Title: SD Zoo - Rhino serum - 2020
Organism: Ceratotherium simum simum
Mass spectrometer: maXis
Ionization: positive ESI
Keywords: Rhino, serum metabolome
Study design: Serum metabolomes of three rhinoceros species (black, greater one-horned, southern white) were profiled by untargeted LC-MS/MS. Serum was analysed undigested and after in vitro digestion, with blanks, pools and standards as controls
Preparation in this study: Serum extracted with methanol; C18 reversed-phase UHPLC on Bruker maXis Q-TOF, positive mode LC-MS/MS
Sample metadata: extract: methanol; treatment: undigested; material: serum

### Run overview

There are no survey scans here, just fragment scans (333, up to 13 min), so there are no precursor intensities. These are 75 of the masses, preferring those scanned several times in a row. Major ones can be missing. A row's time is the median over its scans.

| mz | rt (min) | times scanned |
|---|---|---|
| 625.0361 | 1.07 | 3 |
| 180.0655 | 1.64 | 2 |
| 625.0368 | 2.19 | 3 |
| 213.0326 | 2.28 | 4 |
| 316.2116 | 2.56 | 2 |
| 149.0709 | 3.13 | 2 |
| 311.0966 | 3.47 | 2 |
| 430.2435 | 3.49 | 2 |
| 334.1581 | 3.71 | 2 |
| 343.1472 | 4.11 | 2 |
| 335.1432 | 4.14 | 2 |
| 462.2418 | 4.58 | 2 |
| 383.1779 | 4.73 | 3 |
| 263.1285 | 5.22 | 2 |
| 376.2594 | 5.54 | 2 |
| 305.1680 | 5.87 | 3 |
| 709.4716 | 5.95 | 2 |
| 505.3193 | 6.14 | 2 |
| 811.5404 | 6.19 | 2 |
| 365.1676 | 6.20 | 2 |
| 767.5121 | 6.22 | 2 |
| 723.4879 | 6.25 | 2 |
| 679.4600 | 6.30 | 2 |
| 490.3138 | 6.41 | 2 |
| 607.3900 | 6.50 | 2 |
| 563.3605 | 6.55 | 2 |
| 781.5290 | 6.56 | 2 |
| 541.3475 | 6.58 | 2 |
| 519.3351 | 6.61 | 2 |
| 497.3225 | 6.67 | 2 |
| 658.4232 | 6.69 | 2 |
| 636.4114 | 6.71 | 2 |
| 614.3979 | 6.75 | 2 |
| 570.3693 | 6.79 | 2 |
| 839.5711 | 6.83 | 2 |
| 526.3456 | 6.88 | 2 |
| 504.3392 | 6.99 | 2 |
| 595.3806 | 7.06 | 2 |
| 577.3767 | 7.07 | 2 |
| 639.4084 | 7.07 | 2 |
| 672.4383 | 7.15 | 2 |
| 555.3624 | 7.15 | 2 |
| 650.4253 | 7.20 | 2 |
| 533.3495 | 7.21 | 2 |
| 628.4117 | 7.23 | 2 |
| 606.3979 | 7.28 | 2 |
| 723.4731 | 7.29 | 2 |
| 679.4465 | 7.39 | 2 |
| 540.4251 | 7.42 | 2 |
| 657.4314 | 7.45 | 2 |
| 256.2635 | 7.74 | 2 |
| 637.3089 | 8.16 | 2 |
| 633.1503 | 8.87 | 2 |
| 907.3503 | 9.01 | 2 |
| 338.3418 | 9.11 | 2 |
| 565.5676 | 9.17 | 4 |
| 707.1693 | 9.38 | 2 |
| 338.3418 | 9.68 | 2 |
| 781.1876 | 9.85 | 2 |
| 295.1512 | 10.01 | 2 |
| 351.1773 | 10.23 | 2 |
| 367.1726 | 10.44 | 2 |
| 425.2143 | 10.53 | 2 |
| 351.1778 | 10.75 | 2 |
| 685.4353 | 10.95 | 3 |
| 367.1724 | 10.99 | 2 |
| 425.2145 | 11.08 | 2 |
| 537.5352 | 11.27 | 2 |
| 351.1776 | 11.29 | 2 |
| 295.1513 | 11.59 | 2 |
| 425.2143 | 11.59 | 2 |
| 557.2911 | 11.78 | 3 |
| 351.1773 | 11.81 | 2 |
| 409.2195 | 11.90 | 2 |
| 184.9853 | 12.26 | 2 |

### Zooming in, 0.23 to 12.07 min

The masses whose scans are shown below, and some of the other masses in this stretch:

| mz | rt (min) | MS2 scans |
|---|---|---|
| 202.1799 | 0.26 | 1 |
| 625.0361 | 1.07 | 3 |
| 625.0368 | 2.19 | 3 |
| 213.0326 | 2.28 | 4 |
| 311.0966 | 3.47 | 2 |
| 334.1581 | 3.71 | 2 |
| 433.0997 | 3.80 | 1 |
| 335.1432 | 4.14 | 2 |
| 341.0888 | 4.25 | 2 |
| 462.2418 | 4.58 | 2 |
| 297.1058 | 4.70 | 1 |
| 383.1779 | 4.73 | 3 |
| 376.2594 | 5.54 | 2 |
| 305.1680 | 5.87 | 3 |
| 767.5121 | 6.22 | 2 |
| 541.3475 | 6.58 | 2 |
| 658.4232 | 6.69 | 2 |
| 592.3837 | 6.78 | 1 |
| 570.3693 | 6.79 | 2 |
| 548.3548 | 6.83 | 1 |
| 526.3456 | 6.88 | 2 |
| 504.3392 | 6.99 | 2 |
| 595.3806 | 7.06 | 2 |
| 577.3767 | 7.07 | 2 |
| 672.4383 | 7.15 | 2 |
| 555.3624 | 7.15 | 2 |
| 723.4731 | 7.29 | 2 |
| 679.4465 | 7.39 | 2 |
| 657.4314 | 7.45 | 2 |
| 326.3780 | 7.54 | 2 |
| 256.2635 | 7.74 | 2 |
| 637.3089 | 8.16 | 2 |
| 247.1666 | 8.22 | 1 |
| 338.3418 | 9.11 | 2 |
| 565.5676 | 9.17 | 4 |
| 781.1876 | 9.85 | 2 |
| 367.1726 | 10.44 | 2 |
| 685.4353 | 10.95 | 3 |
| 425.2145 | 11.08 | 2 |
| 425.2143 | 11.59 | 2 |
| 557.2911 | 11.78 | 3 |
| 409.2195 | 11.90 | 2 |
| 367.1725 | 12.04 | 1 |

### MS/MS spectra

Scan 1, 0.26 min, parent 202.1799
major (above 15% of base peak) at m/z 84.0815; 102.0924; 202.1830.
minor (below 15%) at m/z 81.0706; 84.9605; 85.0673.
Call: [M+H]+ of C11H23NO2, probably 4-Hydroxy-1-(2-hydroxyethyl)-2,2,6,6-tetramethylpiperidine, CC1(C)CC(O)CC(C)(C)N1CCO. (p = 0.77). Class: Piperidines.
Candidates for C11H23NO2 [M+H]+, with the chance of each:
  4-Hydroxy-1-(2-hydroxyethyl)-2,2,6,6-tetramethylpiperidine, CC1(C)CC(O)CC(C)(C)N1CCO 77%
  1-hydroxy-2,2,6-trimethyl-6-propylpiperidin-4-ol, CCCC1(C)CC(O)CC(C)(C)N1O 3%
  none of these 20%
Fragment ions:
  81.0706 = C6H9+
  84.0815 = C5H10N+ tetrahydropyridinium (piperidine type)
  102.0924 = C5H12NO+

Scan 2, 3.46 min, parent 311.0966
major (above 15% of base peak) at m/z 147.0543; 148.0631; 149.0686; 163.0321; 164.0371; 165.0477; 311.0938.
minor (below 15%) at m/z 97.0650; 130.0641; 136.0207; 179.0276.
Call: Likely formula C16H14N4OS ([M+H]+, ion C16H15N4OS+). (p = 0.70).
Fragment ions:
  130.0641 = C9H8N+
  136.0207 = C7H6NS+
  147.0543 = C8H7N2O+
  148.0631 = C8H8N2O+•
  163.0321 = C8H7N2S+
  165.0477 = C8H9N2S+
  311.0938 = C16H15N4OS+ (precursor)

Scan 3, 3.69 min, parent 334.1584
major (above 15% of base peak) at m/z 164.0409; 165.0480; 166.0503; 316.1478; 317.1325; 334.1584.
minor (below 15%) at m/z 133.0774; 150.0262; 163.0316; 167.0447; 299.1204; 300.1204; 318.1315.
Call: Precursor loses NH3 to 317.1325, H2O to 316.1478. Ranked ion formulas (unconfirmed): C17H24N3O2S+, score 0.82. Top candidate: [M+H]+ of C17H23N3O2S. Under C17H24N3O2S+: peaks explained: 317.1325 C17H21N2O2S+, 316.1478 C17H22N3OS+, 299.1204 C17H19N2OS+, 165.0480 C8H9N2S+.

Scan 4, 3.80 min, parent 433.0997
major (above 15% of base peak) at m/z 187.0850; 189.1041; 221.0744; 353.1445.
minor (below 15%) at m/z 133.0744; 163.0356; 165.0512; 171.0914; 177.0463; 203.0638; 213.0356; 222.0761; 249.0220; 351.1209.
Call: Precursor loses SO3 to 353.1445. Ranked ion formulas (unconfirmed): C19H26KN2O3S2+, score 0.72. Top candidate: [M+K]+ of C19H26N2O3S2. Under C19H26KN2O3S2+: assigned ions: 353.1445 C19H26KN2S+, 351.1209 C17H23N2O2S2+, 221.0744 C11H13N2OS+, 203.0638 C11H11N2S+, 189.1041 C11H18K+, 187.0850 C6H16KN2O2+, 171.0914 C11H11N2+, 165.0512 C5H13N2S2+, 163.0356 C5H11N2S2+.

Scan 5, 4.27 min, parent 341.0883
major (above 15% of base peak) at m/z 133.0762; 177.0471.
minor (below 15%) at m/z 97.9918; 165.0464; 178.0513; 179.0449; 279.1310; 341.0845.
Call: Likely formula C17H16N4S2 ([M+H]+, ion C17H17N4S2+). (p = 0.86).
Candidates for C17H16N4S2 [M+H]+, with the chance of each:
  Cc1ccc2nc(SCSc3nc4ccc(C)cc4[nH]3)[nH]c2c1 (in silico) 14%
  Cn1c(SCSc2nc3ccccc3n2C)nc2ccccc21 8%
  none of these 78%
Fragment ions:
  133.0762 = C8H9N2+
  177.0471 = C9H9N2S+

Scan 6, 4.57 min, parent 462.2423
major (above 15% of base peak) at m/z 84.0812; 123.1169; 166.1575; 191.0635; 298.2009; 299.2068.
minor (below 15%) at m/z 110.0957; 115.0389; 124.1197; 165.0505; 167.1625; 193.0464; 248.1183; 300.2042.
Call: Fragments with one fitting formula: 123.1169 C9H15+, 115.0389 C5H7O3+, 110.0957 C7H12N+, 84.0812 C5H10N+. Commonly read as 84.0812 (lysine or pipecolate immonium), though other structures fit.

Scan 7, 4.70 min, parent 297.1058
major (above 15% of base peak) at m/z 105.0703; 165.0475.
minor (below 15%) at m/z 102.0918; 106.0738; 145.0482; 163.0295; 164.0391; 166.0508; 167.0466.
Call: Ion formula probably C17H17N2OS+. (p = 0.89).
Fragment ions:
  105.0703 = C8H9+
  165.0475 = C8H9N2S+

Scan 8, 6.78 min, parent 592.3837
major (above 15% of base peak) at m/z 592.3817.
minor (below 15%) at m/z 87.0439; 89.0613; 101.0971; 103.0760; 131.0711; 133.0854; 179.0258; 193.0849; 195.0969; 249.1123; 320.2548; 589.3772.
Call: Fragments with one fitting formula: 131.0711 C6H11O3+, 103.0760 C5H11O2+, 101.0971 C6H13O+, 87.0439 C4H7O2+.

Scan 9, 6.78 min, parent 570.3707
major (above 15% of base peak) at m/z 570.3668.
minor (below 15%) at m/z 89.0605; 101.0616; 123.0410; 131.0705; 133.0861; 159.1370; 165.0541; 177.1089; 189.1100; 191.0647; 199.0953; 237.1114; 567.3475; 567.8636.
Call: Fragments with one fitting formula: 131.0705 C6H11O3+, 89.0605 C4H9O2+. Commonly read as 89.0605 (polyethylene glycol unit), though other structures fit.

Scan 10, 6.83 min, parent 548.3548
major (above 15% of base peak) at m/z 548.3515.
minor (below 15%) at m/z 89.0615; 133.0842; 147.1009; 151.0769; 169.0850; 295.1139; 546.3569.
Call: Ion formula probably C24H55NO10P+. This scan alone may not settle the call.

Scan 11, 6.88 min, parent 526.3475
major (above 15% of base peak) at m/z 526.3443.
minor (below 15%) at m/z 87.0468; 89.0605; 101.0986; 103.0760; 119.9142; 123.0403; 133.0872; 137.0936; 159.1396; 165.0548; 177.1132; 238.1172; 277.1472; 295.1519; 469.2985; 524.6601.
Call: Fragments with one fitting formula: 103.0760 C5H11O2+, 89.0605 C4H9O2+. Commonly read as 89.0605 (polyethylene glycol unit), though other structures fit.

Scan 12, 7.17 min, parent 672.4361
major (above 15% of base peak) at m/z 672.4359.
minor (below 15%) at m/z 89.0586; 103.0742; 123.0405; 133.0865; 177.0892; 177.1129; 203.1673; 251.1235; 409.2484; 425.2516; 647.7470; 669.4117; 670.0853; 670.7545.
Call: Fragments with one fitting formula: 133.0865 C6H13O3+, 89.0586 C4H9O2+. Commonly read as 133.0865 (polyethylene glycol unit), 89.0586 (polyethylene glycol unit), though other structures fit.

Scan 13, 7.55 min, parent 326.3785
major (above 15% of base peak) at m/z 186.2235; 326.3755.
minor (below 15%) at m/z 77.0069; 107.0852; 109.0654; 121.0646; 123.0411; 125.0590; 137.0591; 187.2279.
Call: Ion formula C22H48N+; adduct and structure open. This scan alone may not settle the call.

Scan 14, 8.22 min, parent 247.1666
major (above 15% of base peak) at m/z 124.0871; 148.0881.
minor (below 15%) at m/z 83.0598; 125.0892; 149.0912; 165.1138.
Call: Ion formula probably C12H19N6+. (p = 0.74).
Fragment ions:
  83.0598 = C4H7N2+
  124.0871 = C6H10N3+
  165.1138 = C8H13N4+ (loss of C4H6N2)

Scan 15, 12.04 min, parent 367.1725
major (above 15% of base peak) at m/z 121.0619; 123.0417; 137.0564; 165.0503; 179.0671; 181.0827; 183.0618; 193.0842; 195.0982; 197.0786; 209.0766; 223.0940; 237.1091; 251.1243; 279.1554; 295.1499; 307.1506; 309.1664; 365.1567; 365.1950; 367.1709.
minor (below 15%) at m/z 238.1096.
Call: Ion formula probably C17H28NaO7+. This spectrum alone may not be enough to confirm it. (p = 0.70).
Fragment ions:
  121.0619 = C6H10NaO+
  123.0417 = C5H8NaO2+
  137.0564 = C6H10NaO2+
  179.0671 = C8H12NaO3+
  181.0827 = C8H14NaO3+
  183.0618 = C7H12NaO4+
  193.0842 = C9H14NaO3+
  195.0982 = C9H16NaO3+
  197.0786 = C8H14NaO4+
  223.0940 = C10H16NaO4+
  237.1091 = C11H18NaO4+
  251.1243 = C12H20NaO4+
  279.1554 = C14H24NaO4+ (loss of C3H4O3)
  295.1499 = C14H24NaO5+ (loss of C3H4O2)
  307.1506 = C15H24NaO5+ (loss of C2H4O2)
  309.1664 = C15H26NaO5+ (loss of C2H2O2)
  367.1709 = C17H28NaO7+ (precursor)

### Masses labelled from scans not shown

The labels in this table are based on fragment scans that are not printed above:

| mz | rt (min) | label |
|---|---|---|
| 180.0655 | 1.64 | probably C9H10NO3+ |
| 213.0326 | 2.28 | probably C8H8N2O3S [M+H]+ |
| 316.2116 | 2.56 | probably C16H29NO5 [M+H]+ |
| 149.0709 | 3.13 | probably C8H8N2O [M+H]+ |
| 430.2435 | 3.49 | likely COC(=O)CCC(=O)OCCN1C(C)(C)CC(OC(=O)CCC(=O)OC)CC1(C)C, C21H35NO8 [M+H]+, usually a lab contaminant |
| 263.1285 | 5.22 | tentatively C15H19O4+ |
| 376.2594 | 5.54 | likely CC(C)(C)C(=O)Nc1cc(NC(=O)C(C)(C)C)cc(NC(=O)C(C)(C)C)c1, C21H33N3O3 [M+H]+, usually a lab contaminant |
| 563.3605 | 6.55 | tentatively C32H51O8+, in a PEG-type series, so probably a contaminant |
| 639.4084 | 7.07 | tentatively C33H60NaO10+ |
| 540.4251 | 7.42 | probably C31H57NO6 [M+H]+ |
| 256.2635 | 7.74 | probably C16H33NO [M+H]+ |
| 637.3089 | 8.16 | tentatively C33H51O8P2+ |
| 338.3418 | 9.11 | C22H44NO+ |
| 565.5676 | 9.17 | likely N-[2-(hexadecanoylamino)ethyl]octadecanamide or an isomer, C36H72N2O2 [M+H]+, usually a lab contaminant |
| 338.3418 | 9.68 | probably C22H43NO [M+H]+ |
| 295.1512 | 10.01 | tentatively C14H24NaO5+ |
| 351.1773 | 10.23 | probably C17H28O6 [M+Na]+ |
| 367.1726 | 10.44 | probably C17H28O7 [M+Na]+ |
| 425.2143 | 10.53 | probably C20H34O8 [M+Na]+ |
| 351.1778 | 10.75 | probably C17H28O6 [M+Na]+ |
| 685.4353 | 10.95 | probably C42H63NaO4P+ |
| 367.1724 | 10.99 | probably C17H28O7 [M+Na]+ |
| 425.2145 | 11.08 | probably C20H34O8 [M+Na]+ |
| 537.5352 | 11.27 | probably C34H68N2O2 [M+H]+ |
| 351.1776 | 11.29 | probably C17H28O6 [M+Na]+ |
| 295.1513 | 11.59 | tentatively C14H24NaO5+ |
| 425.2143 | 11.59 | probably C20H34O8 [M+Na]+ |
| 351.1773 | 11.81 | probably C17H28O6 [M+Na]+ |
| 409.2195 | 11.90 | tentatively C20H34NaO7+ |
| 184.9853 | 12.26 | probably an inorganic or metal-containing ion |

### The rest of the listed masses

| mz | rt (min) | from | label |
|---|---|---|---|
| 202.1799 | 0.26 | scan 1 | likely 4-Hydroxy-1-(2-hydroxyethyl)-2,2,6,6-tetramethylpiperidine, C11H23NO2 [M+H]+, usually a lab contaminant |
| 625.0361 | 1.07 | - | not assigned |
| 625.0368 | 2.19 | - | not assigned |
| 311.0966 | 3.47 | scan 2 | probably C16H14N4OS [M+H]+ |
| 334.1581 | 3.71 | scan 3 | not assigned |
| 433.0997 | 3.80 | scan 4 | not assigned |
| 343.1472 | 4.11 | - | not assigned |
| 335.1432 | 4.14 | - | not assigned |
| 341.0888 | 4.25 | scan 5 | probably C17H16N4S2 [M+H]+ |
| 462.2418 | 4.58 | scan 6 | not assigned |
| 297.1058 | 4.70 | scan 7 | tentatively C17H17N2OS+ |
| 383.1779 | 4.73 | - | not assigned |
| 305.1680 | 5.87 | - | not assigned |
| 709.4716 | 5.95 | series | probably an ethoxylated polymer, in a series 44.026 Da apart in neutral mass |
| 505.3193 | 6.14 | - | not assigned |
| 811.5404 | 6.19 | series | probably an ethoxylated polymer, in a series 44.026 Da apart in neutral mass |
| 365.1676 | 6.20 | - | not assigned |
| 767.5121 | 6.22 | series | probably an ethoxylated polymer, in a series 44.026 Da apart in neutral mass |
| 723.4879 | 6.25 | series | probably an ethoxylated polymer, in a series 44.026 Da apart in neutral mass |
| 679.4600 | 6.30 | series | probably an ethoxylated polymer, in a series 44.026 Da apart in neutral mass |
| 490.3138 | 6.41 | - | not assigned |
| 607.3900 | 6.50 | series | probably an ethoxylated polymer, in a series 44.026 Da apart in neutral mass |
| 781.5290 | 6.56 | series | probably an ethoxylated polymer, in a series 44.026 Da apart in neutral mass |
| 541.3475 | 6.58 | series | probably an ethoxylated polymer, in a series 44.026 Da apart in neutral mass |
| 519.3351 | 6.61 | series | probably an ethoxylated polymer, in a series 44.026 Da apart in neutral mass |
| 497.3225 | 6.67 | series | probably an ethoxylated polymer, in a series 44.026 Da apart in neutral mass |
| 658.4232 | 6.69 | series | probably an ethoxylated polymer, in a series 44.026 Da apart in neutral mass |
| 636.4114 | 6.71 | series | probably an ethoxylated polymer, in a series 44.026 Da apart in neutral mass |
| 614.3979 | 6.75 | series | probably an ethoxylated polymer, in a series 44.026 Da apart in neutral mass |
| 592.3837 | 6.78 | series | probably an ethoxylated polymer, in a series 44.026 Da apart in neutral mass |
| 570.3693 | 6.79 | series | probably an ethoxylated polymer, in a series 44.026 Da apart in neutral mass |
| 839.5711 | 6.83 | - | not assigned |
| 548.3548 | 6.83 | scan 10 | tentatively C24H55NO10P+, in a PEG-type series, so probably a contaminant |
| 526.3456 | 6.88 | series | probably an ethoxylated polymer, in a series 44.026 Da apart in neutral mass |
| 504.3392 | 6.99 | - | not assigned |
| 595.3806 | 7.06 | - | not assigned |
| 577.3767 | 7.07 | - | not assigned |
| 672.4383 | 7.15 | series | probably an ethoxylated polymer, in a series 44.026 Da apart in neutral mass |
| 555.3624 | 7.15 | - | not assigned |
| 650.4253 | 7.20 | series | probably an ethoxylated polymer, in a series 44.026 Da apart in neutral mass |
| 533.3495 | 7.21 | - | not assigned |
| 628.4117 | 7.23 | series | probably an ethoxylated polymer, in a series 44.026 Da apart in neutral mass |
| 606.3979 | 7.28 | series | probably an ethoxylated polymer, in a series 44.026 Da apart in neutral mass |
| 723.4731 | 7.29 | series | probably an ethoxylated polymer, in a series 44.026 Da apart in neutral mass |
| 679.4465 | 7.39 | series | probably an ethoxylated polymer, in a series 44.026 Da apart in neutral mass |
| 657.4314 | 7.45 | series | probably an ethoxylated polymer, in a series 44.026 Da apart in neutral mass |
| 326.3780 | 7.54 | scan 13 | probably C22H48N+ |
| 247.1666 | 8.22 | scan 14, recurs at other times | tentatively C12H19N6+ (perhaps background, or a peak's tail) |
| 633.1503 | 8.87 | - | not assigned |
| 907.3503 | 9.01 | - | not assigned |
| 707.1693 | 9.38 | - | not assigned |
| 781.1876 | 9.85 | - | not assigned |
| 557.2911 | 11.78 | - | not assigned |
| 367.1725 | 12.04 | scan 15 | tentatively C17H28NaO7+ |